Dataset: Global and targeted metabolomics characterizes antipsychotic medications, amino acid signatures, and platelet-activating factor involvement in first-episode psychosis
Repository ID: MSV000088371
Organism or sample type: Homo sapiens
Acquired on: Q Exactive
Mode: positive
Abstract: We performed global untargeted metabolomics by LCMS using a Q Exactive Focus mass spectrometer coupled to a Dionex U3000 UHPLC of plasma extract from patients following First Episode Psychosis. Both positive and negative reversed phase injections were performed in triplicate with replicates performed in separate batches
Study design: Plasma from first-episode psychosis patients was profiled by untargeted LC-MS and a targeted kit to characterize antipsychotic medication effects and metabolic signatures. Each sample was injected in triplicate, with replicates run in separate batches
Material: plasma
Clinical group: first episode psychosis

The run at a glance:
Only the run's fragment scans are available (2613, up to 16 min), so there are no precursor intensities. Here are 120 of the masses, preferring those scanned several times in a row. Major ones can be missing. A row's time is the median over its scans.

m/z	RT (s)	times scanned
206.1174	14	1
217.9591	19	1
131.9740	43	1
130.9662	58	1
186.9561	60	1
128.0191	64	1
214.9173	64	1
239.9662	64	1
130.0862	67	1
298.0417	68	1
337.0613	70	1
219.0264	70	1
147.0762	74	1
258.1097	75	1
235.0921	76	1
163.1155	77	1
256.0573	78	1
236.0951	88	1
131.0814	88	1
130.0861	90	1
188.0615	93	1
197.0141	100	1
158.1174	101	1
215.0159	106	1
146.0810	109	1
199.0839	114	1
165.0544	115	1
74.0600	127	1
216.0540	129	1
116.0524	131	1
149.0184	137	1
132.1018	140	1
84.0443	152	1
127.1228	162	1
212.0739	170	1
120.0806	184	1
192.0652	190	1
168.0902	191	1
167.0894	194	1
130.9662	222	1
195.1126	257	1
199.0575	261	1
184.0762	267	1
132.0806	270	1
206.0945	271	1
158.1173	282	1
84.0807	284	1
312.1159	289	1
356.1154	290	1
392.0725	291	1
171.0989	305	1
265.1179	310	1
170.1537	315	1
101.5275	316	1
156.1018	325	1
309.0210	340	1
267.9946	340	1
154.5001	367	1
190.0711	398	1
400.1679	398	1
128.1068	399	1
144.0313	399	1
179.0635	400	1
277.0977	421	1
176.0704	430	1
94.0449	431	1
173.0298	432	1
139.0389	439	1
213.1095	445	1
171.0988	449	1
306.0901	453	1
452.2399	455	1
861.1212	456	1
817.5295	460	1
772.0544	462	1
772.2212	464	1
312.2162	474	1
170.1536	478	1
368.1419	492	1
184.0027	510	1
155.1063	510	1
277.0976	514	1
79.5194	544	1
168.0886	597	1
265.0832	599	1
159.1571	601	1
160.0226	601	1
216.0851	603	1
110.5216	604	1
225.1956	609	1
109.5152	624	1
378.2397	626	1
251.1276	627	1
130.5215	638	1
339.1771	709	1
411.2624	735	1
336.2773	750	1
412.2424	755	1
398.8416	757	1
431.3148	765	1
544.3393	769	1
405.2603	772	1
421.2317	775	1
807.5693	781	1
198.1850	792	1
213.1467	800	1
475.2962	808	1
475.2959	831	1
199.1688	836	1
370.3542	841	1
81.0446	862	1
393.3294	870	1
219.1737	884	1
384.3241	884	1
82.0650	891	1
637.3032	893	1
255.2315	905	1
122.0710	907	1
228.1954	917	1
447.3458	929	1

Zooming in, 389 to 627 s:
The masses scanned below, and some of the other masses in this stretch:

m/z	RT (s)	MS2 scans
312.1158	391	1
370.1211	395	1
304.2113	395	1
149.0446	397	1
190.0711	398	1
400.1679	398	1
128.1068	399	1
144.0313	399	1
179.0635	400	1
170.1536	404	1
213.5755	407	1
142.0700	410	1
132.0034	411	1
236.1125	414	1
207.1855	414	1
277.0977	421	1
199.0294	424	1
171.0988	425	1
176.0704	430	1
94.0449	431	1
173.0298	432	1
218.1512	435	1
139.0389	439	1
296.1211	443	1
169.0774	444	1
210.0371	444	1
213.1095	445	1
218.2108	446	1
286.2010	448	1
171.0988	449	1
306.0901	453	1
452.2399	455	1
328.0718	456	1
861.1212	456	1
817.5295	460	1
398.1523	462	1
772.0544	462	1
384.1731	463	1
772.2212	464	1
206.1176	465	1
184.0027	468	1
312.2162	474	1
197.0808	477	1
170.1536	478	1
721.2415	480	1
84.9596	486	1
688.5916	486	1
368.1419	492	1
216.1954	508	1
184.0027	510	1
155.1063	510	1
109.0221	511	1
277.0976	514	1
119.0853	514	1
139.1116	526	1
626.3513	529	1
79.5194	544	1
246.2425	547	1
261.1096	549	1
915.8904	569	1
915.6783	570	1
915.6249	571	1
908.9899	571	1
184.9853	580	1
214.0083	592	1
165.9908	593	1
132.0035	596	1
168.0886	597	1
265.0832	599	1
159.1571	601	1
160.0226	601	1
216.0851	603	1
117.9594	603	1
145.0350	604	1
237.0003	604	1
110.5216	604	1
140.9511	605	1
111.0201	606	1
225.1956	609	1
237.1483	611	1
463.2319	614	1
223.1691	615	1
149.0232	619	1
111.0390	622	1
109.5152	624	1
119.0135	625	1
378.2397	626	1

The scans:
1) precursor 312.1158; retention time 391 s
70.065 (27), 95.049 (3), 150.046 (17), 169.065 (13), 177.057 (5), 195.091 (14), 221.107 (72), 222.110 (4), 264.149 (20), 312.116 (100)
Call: [M+H]+ of C17H17N3OS, probably 6-piperazin-1-ylbenzo[b][1,4]benzothiazepine 11-oxide, O=S1c2ccccc2N=C(N2CCNCC2)c2ccccc21.
Candidates for C17H17N3OS [M+H]+, with the chance of each:
- 6-piperazin-1-ylbenzo[b][1,4]benzothiazepine 11-oxide, O=S1c2ccccc2N=C(N2CCNCC2)c2ccccc21 (73%)
- other (27%)
Peaks:
- 70.065 = C4H8N+
- 95.049 = C6H7O+
- 169.065 = C12H9O+
- 195.091 = C13H11N2+
- 221.107 = C15H13N2+
- 264.149 = C17H18N3+
- 312.116 = C17H18N3OS+ precursor

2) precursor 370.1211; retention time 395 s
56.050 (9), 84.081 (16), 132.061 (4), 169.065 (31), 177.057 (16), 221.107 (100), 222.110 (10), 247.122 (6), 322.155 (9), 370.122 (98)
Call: C19H20N3O3S+; most likely C19H19N3O3S as [M+H]+. No structure assigned.
Peaks:
- 56.050 = C3H6N+
- 84.081 = C5H10N+
- 221.107 = C15H13N2+
- 247.122 = C17H15N2+
- 322.155 = C19H20N3O2+
- 370.122 = C19H20N3O3S+ precursor

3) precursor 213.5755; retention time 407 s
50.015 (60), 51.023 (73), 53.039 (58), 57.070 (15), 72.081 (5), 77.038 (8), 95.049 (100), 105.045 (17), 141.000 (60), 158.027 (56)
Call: Unknown.

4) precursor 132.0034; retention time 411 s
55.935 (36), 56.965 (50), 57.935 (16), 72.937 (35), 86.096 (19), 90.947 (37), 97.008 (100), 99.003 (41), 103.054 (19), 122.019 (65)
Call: Not annotated.

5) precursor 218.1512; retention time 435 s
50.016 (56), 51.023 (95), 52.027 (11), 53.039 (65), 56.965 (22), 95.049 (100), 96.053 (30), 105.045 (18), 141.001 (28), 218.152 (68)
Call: Ion formula probably C12H21NNaO+. This ion alone may not settle the call.
Peaks:
- 50.016 = C4H2+•
- 51.023 = C4H3+
- 53.039 = C4H5+
- 95.049 = C6H7O+
- 218.152 = C12H21NNaO+ precursor

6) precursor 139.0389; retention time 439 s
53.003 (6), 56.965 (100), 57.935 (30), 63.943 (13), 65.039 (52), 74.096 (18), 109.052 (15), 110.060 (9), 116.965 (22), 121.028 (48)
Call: Composition C7H7O3+; not identified further. Much of the strong signal is not assigned to this ion.

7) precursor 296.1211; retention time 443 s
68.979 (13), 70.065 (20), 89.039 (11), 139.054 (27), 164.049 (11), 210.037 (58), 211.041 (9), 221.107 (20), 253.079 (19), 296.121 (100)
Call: [M+H]+ of C17H17N3S, probably c1ccc2c(c1)N=C(N1CCNCC1)c1ccccc1S2.
Candidates for C17H17N3S [M+H]+, with the chance of each:
- c1ccc2c(c1)N=C(N1CCNCC1)c1ccccc1S2 (72%)
- other (28%)
Peaks:
- 68.979 = C3HS+
- 70.065 = C4H8N+
- 89.039 = C7H5+
- 139.054 = C11H7+
- 210.037 = C13H8NS+
- 221.107 = C15H13N2+
- 253.079 = C15H13N2S+
- 296.121 = C17H18N3S+ precursor

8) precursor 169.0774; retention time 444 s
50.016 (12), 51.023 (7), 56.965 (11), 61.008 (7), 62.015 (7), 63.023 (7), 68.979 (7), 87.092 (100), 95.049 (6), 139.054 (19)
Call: Fragments with one fitting formula: 63.023 C5H3+, 51.023 C4H3+.

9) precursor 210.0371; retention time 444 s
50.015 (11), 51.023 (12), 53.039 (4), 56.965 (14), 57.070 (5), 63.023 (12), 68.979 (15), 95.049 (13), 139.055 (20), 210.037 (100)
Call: Fragments with one fitting formula: 53.039 C4H5+, 51.023 C4H3+.

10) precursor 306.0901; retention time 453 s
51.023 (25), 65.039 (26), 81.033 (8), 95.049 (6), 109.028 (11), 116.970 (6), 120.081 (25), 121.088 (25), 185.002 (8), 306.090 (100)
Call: [M+H]+ of C14H15N3O3S, probably 4-[[4-(dimethylamino)phenyl]diazenyl]benzenesulfonic acid, CN(C)c1ccc(N=Nc2ccc(S(=O)(=O)O)cc2)cc1.
Candidates for C14H15N3O3S [M+H]+, with the chance of each:
- 4-[[4-(dimethylamino)phenyl]diazenyl]benzenesulfonic acid, CN(C)c1ccc(N=Nc2ccc(S(=O)(=O)O)cc2)cc1 (73%)
- other (27%)
Peaks:
- 51.023 = C4H3+
- 65.039 = C5H5+
- 81.033 = C5H5O+
- 95.049 = C6H7O+
- 109.028 = C6H5O2+
- 120.081 = C8H10N+
- 121.088 = C8H11N+•
- 185.002 = C6H5N2O3S+
- 306.090 = C14H16N3O3S+ precursor

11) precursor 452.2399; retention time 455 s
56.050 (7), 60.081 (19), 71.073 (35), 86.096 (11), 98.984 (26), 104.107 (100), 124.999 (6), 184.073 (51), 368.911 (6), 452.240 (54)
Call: C20H39NO8P+; most likely C20H38NO8P as [M+H]+. No structure assigned.
Peaks:
- 56.050 = C3H6N+
- 60.081 = C3H10N+
- 86.096 = C5H12N+
- 98.984 = H4O4P+
- 104.107 = C5H14NO+
- 124.999 = C2H6O4P+
- 184.073 = C5H15NO4P+
- 452.240 = C20H39NO8P+ precursor

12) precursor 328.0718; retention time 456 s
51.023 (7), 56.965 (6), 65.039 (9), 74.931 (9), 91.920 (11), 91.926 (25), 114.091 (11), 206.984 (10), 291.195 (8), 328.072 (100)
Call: Elutes with scan 10, and the two masses fit one molecule, C14H15N3O3S, as [M+H]+ there and [M+Na]+ here. The ion is then C14H15N3NaO3S+.

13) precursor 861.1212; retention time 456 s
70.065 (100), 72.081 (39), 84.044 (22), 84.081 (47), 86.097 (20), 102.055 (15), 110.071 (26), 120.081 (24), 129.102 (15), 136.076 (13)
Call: Fragments with one fitting formula: 120.081 C8H10N+, 102.055 C4H8NO2+, 86.097 C5H12N+, 84.081 C5H10N+, 84.044 C4H6NO+, 72.081 C4H10N+, 70.065 C4H8N+. Often a marker: 120.081 (phenylalanine immonium), 86.097 (leucine or isoleucine immonium), 84.081 (lysine or pipecolate immonium); isomers are possible.

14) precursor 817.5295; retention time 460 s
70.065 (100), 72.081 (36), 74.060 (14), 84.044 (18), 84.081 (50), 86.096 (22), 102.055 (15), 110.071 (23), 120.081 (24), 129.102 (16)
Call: Fragments with one fitting formula: 129.102 C6H13N2O+, 120.081 C8H10N+, 102.055 C4H8NO2+, 86.096 C5H12N+, 84.081 C5H10N+, 84.044 C4H6NO+, 74.060 C3H8NO+, 72.081 C4H10N+, 70.065 C4H8N+. Often a marker: 120.081 (phenylalanine immonium), 86.096 (leucine or isoleucine immonium), 84.081 (lysine or pipecolate immonium); isomers are possible.

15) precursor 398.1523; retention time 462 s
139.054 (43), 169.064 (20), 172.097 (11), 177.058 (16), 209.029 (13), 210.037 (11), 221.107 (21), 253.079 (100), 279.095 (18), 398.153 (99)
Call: Tentatively O=C(O)COCCN1CCN(C2=Nc3ccccc3Sc3ccccc32)CC1 (C21H23N3O3S, [M+H]+).
Candidates for C21H23N3O3S [M+H]+, with the chance of each:
- O=C(O)COCCN1CCN(C2=Nc3ccccc3Sc3ccccc32)CC1 (56%)
- other (44%)
Peaks:
- 172.097 = C8H14NO3+
- 177.058 = C7H13O3S+
- 209.029 = C13H7NS+•
- 210.037 = C13H8NS+
- 221.107 = C15H13N2+
- 253.079 = C15H13N2S+
- 279.095 = C17H15N2S+
- 398.153 = C21H24N3O3S+ precursor

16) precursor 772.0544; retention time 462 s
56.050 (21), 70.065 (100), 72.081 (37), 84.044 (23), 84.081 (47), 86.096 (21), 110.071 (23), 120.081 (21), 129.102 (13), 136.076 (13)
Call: Fragments with one fitting formula: 136.076 C8H10NO+, 129.102 C6H13N2O+, 120.081 C8H10N+, 86.096 C5H12N+, 84.081 C5H10N+, 84.044 C4H6NO+, 72.081 C4H10N+, 70.065 C4H8N+, 56.050 C3H6N+. Often a marker: 120.081 (phenylalanine immonium), 86.096 (leucine or isoleucine immonium), 84.081 (lysine or pipecolate immonium); isomers are possible.

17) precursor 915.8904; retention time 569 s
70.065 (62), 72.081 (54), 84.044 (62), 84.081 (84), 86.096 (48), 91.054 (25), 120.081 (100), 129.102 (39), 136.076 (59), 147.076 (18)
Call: Fragments with one fitting formula: 147.076 C5H11N2O3+, 120.081 C8H10N+, 91.054 C7H7+, 86.096 C5H12N+, 84.081 C5H10N+, 84.044 C4H6NO+, 72.081 C4H10N+, 70.065 C4H8N+. Often a marker: 120.081 (phenylalanine immonium), 91.054 (benzyl or tropylium), 86.096 (leucine or isoleucine immonium); isomers are possible.

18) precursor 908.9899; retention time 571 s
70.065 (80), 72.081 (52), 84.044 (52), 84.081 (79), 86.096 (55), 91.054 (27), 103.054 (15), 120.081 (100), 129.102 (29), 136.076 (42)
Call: Fragments with one fitting formula: 120.081 C8H10N+, 103.054 C8H7+, 91.054 C7H7+, 86.096 C5H12N+, 84.081 C5H10N+, 84.044 C4H6NO+, 72.081 C4H10N+, 70.065 C4H8N+. Often a marker: 120.081 (phenylalanine immonium), 91.054 (benzyl or tropylium), 86.096 (leucine or isoleucine immonium); isomers are possible.

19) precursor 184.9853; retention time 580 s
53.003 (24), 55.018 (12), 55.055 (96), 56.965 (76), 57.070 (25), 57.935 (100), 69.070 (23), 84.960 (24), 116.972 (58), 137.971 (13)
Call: Likely inorganic or metal-containing ion.

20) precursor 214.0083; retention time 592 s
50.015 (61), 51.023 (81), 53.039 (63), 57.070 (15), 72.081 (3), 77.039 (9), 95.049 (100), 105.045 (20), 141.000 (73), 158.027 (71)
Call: Ranked ion formulas (unconfirmed): C9H9ClNOS+, score 0.65; C8H9NO2PS+, score 0.24. Top candidate: [M+H]+ of C9H8ClNOS. Assuming C9H9ClNOS+: peaks explained: 95.049 C6H7O+, 77.039 C6H5+, 53.039 C4H5+, 51.023 C4H3+.

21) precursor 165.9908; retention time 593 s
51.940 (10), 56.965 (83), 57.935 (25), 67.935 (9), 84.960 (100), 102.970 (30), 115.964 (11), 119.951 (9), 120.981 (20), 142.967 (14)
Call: Likely inorganic or metal-containing ion.

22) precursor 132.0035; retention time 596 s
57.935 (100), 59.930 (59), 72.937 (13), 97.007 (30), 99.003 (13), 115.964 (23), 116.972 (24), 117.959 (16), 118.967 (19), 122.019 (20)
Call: Likely inorganic or metal-containing ion.

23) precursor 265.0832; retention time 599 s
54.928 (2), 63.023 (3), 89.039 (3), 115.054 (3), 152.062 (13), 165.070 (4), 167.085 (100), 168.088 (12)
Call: Ranked ion formulas (unconfirmed): C15H14NaO3+, score 0.15.

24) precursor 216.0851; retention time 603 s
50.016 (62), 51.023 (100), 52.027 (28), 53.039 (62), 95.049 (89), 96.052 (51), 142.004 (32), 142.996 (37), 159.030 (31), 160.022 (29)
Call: Mass differences fit C4H8 to 160.022. Fragments with one fitting formula: 53.039 C4H5+, 51.023 C4H3+. Ranked ion formulas (unconfirmed): C9H14NO5+, score 0.08.

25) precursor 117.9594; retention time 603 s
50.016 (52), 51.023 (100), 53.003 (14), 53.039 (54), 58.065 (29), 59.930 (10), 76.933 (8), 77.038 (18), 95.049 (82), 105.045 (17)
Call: Not annotated.

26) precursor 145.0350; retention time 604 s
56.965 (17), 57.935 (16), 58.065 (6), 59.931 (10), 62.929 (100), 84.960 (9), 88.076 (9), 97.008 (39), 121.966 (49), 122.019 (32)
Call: Not annotated.

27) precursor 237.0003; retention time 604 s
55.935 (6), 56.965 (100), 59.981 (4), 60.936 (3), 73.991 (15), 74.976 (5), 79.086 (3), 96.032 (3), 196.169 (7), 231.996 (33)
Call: Reads as calcium adduct ion (CaC8H9N2O2S+).

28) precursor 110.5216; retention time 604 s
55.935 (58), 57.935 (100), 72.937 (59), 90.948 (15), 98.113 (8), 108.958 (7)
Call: Likely inorganic or metal-containing ion.

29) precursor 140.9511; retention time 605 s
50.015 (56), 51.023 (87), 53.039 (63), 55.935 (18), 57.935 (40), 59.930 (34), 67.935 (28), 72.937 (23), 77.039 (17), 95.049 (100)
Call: Unknown.

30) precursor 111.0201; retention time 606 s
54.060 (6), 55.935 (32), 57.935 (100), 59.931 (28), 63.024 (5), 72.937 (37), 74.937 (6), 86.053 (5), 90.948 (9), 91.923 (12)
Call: Likely inorganic or metal-containing ion.

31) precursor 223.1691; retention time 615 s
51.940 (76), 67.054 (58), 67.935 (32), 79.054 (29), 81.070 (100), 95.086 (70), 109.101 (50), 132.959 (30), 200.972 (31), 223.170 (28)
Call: C14H23O2+; most likely C14H22O2 as [M+H]+. No structure assigned.
Peaks:
- 67.054 = C5H7+
- 79.054 = C6H7+
- 81.070 = C6H9+
- 95.086 = C7H11+
- 109.101 = C8H13+
- 223.170 = C14H23O2+ precursor

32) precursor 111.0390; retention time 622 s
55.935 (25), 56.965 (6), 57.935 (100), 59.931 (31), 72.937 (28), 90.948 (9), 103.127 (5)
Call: Likely inorganic or metal-containing ion.

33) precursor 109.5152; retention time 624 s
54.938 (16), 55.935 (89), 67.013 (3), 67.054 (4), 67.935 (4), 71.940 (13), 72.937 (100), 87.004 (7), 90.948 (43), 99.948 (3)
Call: Likely inorganic or metal-containing ion.

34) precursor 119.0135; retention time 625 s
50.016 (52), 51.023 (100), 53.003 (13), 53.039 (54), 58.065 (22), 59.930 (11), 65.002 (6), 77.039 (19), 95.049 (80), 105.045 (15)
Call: Fragments with one fitting formula: 53.039 C4H5+.

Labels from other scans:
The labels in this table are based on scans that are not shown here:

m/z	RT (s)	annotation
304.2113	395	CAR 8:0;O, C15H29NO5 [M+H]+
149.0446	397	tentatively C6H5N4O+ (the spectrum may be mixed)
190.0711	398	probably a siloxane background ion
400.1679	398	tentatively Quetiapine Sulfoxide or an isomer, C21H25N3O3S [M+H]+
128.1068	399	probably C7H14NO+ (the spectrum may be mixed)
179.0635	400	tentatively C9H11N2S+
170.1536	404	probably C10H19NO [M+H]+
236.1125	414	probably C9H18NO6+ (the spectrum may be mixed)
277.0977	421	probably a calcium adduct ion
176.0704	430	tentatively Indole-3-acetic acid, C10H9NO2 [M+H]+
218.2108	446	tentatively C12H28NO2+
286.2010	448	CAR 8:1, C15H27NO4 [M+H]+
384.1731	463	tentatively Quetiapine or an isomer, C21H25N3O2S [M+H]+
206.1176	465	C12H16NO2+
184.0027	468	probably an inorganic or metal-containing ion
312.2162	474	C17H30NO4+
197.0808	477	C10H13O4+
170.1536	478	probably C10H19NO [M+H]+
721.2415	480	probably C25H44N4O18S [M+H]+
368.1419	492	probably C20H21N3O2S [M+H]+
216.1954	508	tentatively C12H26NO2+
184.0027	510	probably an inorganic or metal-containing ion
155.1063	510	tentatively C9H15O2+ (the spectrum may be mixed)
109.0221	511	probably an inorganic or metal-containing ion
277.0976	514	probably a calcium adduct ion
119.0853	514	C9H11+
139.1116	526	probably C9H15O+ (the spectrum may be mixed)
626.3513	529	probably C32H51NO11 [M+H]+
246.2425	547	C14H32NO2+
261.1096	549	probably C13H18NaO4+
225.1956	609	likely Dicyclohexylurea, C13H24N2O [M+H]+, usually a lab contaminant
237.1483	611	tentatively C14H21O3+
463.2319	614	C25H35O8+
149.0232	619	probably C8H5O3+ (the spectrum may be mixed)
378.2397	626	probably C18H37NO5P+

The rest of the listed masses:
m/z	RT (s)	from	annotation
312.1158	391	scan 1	likely 6-piperazin-1-ylbenzo[b][1,4]benzothiazepine 11-oxide, C17H17N3OS [M+H]+
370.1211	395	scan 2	probably C19H19N3O3S [M+H]+
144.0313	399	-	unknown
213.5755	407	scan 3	unknown
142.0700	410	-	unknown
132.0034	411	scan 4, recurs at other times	unknown (perhaps background, or a peak's tail)
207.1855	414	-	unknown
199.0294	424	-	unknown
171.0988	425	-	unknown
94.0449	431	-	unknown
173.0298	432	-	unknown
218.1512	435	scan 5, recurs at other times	tentatively C12H21NNaO+ (perhaps background, or a peak's tail)
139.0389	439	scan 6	probably C7H7O3+ (the spectrum may be mixed)
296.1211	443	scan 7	likely c1ccc2c(c1)N=C(N1CCNCC1)c1ccccc1S2, C17H17N3S [M+H]+
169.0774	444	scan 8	unknown
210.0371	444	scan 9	unknown
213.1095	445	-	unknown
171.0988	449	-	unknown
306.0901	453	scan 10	likely 4-[[4-(dimethylamino)phenyl]diazenyl]benzenesulfonic acid, C14H15N3O3S [M+H]+
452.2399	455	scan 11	probably C20H38NO8P [M+H]+
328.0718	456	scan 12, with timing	probably [M+Na]+ of the molecule that gives 306.0901 (C14H15N3O3S)
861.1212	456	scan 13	unknown
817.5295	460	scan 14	unknown
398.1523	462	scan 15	tentatively O=C(O)COCCN1CCN(C2=Nc3ccccc3Sc3ccccc32)CC1, C21H23N3O3S [M+H]+
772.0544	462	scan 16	unknown
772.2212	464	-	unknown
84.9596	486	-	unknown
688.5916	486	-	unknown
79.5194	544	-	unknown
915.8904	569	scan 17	unknown
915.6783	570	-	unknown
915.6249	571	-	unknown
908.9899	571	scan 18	unknown
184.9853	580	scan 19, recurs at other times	probably an inorganic or metal-containing ion (perhaps background, or a peak's tail)
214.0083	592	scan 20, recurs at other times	unknown (perhaps background, or a peak's tail)
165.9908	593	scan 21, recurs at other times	probably an inorganic or metal-containing ion (perhaps background, or a peak's tail)
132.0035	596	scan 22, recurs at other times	probably an inorganic or metal-containing ion (perhaps background, or a peak's tail)
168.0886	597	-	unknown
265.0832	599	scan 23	unknown
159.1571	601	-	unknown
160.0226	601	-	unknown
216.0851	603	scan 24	unknown
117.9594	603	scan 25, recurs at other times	unknown (perhaps background, or a peak's tail)
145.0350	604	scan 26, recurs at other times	unknown (perhaps background, or a peak's tail)
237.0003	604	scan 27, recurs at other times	probably a calcium adduct ion (perhaps background, or a peak's tail)
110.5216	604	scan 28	probably an inorganic or metal-containing ion
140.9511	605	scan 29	unknown
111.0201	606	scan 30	probably an inorganic or metal-containing ion
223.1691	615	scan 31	probably C14H22O2 [M+H]+
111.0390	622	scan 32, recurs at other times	probably an inorganic or metal-containing ion (perhaps background, or a peak's tail)
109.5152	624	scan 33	probably an inorganic or metal-containing ion
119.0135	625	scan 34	unknown

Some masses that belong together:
- At 453 s, 2 masses probably come from one molecule, likely 4-[[4-(dimethylamino)phenyl]diazenyl]benzenesulfonic acid (C14H15N3O3S): 306.0901 [M+H]+ and 328.0718 [M+Na]+.